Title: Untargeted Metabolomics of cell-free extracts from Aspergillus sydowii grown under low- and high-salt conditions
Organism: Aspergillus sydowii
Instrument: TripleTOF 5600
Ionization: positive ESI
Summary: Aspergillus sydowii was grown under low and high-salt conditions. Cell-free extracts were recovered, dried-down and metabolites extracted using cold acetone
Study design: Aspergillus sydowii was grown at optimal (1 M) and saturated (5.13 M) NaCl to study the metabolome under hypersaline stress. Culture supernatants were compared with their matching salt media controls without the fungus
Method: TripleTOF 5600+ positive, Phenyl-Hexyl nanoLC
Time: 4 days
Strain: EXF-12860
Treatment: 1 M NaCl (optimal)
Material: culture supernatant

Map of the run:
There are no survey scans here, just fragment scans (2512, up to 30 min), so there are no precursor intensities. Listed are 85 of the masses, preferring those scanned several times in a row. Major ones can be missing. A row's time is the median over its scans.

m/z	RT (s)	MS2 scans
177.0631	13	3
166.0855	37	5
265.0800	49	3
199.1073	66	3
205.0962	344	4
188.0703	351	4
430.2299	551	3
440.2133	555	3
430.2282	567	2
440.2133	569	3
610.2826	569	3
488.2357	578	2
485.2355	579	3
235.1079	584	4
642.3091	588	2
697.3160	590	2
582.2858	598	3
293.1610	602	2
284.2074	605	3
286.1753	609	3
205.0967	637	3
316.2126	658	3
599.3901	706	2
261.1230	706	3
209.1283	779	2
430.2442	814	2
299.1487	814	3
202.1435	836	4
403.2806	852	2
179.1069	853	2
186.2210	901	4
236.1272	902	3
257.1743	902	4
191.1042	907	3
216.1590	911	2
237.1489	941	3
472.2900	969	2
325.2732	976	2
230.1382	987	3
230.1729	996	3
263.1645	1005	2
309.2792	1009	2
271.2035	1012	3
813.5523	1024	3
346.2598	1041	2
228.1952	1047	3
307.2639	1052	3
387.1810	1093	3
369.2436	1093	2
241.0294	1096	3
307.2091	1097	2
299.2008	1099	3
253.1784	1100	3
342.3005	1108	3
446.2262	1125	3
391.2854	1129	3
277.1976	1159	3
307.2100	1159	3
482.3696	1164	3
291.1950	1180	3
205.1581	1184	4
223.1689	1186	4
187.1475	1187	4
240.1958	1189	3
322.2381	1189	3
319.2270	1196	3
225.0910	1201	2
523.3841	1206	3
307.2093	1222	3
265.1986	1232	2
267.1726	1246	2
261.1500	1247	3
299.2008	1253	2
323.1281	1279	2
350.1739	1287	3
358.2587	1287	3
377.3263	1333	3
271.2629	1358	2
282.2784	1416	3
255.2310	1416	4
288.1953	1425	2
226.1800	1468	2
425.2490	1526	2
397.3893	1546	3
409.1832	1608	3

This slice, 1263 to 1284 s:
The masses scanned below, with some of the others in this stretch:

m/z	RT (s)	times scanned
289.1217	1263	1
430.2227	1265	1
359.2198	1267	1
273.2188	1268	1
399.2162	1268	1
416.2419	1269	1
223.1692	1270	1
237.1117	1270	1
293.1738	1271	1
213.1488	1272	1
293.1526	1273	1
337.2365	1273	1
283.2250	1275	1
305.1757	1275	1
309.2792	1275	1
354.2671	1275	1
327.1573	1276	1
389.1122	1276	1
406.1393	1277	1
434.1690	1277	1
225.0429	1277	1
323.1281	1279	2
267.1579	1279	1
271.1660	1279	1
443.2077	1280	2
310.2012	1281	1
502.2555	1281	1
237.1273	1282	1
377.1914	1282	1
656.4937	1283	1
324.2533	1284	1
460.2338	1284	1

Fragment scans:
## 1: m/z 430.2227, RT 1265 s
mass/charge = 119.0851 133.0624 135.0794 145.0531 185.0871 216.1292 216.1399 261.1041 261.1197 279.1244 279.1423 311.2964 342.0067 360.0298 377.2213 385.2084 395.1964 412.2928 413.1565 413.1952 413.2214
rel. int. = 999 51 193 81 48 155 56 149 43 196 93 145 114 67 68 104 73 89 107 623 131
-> Best ion formula, uncertain: C24H32NO6+.
Peak formulas, by exact mass: 119.0851 C9H11+ | 135.0794 C9H11O+ | 216.1399 C14H18NO+ | 279.1244 C15H19O5+ (loss of C9H13NO) | 413.1952 C24H29O6+ (loss of NH3)

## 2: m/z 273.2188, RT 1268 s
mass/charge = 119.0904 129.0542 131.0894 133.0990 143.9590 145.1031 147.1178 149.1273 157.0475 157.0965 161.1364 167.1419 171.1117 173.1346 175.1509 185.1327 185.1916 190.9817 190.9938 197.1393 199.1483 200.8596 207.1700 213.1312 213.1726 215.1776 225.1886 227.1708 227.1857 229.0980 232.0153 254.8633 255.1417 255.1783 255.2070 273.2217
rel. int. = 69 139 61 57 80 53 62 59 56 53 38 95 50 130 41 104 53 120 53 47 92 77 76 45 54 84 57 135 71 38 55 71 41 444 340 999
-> Composition C19H29O+; not identified further. This scan alone may not settle the call.

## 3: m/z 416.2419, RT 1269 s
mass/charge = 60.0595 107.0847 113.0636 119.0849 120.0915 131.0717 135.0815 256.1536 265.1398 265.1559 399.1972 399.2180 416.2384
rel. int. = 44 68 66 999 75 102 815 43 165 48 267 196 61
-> Likely formula C24H30O5 ([M+NH4]+, ion C24H34NO5+).
Peak formulas, by exact mass: 107.0847 C8H11+ | 119.0849 C9H11+ | 131.0717 C6H11O3+ | 135.0815 C9H11O+ | 256.1536 C13H22NO4+ (loss of C11H12O) | 399.2180 C24H31O5+ (loss of NH3)

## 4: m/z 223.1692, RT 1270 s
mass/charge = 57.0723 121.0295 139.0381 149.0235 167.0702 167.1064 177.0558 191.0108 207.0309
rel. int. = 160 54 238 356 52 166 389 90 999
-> Reads as siloxane background ion.

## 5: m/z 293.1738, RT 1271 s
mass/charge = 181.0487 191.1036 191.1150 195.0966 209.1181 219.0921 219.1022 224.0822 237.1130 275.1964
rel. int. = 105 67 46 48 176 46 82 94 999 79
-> Best ion formula, uncertain: C17H25O4+. This scan alone may not settle the call.
Peak formulas, by exact mass: 181.0487 C9H9O4+ (loss of C8H16) | 209.1181 C12H17O3+ (loss of C5H8O) | 219.1022 C13H15O3+ (loss of C4H10O) | 237.1130 C13H17O4+ (loss of C4H8)

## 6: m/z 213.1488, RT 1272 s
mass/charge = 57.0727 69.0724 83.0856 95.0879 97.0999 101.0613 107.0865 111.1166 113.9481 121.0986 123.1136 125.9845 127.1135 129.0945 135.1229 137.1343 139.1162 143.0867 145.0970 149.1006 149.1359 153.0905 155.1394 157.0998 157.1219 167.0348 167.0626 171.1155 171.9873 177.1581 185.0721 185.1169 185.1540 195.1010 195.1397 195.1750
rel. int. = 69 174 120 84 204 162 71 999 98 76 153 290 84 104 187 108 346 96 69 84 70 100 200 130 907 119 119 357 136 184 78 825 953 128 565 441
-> Precursor loses H2O to 195.1397, CO to 185.1540, C2H4 to 185.1169. Tentative formulas, best first: C12H21O3+, score 0.92. If C12H21O3+: fragments: 195.1397 C12H19O2+, 185.1540 C11H21O2+, 185.1169 C10H17O3+, 157.1219 C9H17O2+, 153.0905 C9H13O2+, 143.0867 C11H11+, 127.1135 C8H15O+, 111.1166 C8H15+, 107.0865 C8H11+, 101.0613 C5H9O2+, 97.0999 C7H13+, 83.0856 C6H11+. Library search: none.

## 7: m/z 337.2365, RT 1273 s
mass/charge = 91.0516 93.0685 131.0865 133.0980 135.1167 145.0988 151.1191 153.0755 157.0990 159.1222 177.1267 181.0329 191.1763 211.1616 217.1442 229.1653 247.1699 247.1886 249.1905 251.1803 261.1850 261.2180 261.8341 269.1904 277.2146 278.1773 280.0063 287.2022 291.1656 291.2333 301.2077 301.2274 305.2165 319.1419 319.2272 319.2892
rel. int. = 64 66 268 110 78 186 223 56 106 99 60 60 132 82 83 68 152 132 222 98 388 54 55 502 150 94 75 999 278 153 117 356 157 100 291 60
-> Precursor loses H2O to 319.2272, CH2O2 to 291.2333, C2H4O2 to 277.2146. Tentative formulas, best first: C20H33O4+, score 0.92. If C20H33O4+: assigned product ions: 319.2272 C20H31O3+, 291.2333 C19H31O2+, 287.2022 C19H27O2+, 277.2146 C18H29O2+, 269.1904 C19H25O+, 261.1850 C17H25O2+, 251.1803 C19H23+, 247.1886 C13H27O4+, 247.1699 C16H23O2+, 217.1442 C11H21O4+, 177.1267 C12H17O+, 135.1167 C10H15+, 131.0865 C10H11+, 93.0685 C7H9+. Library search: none.

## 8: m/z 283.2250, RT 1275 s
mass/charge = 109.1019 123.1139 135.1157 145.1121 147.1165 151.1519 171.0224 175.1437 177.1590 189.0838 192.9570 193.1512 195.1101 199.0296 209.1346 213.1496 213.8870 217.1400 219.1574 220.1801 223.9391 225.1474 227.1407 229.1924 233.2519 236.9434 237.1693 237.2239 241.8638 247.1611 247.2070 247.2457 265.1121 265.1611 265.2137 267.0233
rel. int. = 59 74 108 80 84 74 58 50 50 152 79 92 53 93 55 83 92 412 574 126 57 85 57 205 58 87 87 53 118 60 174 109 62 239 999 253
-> Precursor loses H2O to 265.2137, 3 H2O to 229.1924. Fragments with one fitting formula: 109.1019 C8H13+. No formula scored well. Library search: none.

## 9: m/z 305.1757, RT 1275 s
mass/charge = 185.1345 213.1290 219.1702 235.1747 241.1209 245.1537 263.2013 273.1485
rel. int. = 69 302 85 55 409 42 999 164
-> Best ion formula, uncertain: C18H25O4+. This scan alone may not settle the call.

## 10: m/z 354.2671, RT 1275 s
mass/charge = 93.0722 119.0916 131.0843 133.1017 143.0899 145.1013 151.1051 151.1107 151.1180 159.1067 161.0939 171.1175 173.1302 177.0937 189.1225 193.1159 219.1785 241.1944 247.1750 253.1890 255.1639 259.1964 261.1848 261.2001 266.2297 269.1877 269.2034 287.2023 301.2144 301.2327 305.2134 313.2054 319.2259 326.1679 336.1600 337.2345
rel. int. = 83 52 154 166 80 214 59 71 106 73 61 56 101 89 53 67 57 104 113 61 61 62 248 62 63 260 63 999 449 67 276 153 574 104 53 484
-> Fragments with one fitting formula: 133.1017 C10H13+. Tentative formulas, best first: C20H36NO4+, score 0.34. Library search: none.

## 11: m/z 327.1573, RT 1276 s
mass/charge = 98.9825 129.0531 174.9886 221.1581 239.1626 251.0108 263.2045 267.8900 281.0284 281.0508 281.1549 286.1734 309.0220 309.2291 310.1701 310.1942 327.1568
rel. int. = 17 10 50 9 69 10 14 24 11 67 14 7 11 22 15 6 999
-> Best ion formula, uncertain: C18H24NaO4+. Another ion of the same compound would help confirm this.

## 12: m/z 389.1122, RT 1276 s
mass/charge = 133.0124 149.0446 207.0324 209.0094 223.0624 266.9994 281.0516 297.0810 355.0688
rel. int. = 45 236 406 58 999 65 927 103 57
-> Reads as siloxane background ion.

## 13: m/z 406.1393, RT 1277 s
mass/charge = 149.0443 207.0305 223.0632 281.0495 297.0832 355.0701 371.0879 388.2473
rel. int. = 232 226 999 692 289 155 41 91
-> No formula scored well. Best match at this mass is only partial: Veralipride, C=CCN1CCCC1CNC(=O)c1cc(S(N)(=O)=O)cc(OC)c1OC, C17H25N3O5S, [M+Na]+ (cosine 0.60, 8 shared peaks).

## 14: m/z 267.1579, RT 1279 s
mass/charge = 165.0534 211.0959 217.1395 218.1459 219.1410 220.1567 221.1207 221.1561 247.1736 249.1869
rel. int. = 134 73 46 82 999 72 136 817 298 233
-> Likely formula C15H22O4 ([M+H]+, ion C15H23O4+). Some main peaks are unassigned, so the spectrum may be mixed.

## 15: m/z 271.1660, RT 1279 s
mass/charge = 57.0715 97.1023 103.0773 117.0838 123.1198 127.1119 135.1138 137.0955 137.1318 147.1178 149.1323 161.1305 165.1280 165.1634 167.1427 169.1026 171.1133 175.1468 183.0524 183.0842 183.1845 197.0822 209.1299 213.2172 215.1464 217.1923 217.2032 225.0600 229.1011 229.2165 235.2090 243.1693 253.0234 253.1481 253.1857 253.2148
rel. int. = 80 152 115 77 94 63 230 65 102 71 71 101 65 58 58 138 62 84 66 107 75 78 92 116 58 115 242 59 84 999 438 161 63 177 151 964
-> Fragments with one fitting formula: 147.1178 C11H15+, 97.1023 C7H13+, 57.0715 C4H9+. No formula scored well. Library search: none.

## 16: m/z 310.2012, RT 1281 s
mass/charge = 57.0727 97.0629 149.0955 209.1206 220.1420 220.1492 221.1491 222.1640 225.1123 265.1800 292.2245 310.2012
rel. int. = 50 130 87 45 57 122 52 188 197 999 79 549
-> Composition C17H28NO4+; not identified further. This scan alone may not settle the call.
Peak formulas, by exact mass: 149.0955 C10H13O+ (loss of C7H15NO3) | 225.1123 C12H17O4+ (loss of C5H11N) | 265.1800 C16H25O3+ (loss of CH3NO) | 310.2012 C17H28NO4+ precursor

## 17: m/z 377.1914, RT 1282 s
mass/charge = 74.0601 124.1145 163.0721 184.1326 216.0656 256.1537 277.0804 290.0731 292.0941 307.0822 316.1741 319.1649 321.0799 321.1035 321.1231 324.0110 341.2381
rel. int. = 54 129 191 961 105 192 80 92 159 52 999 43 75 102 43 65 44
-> Fragments with one fitting formula: 74.0601 C3H8NO+. Tentative formulas, best first: C16H29N2O8+, score 0.12. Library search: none.

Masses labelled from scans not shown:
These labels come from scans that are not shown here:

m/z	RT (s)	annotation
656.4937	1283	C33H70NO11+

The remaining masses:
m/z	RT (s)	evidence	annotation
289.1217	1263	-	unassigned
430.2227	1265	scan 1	tentatively C24H32NO6+
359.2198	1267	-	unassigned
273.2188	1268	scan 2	probably C19H29O+
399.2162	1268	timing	probably [M+H]+ of the molecule that gives 416.2419 (C24H30O5)
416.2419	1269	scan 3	probably C24H30O5 [M+NH4]+
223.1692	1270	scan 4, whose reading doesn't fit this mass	unassigned
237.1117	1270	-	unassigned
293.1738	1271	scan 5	tentatively C17H25O4+
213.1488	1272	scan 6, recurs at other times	unassigned (perhaps background, or a peak's tail)
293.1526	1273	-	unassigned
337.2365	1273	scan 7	unassigned
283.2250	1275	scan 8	unassigned
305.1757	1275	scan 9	tentatively C18H25O4+
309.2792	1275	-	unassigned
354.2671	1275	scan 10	unassigned
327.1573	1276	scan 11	tentatively C18H24NaO4+
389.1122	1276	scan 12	probably a siloxane background ion
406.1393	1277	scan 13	unassigned
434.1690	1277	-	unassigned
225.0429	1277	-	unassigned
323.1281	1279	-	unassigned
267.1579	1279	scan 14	probably C15H22O4 [M+H]+ (the spectrum may be mixed)
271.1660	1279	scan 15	unassigned
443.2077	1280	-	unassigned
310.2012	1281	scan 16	probably C17H28NO4+
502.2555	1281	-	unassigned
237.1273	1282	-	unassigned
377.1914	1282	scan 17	unassigned
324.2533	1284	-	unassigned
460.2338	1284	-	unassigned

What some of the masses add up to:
- At 1269 s, 2 masses probably come from one molecule, C24H30O5: 416.2419 [M+NH4]+ and 399.2162 [M+H]+.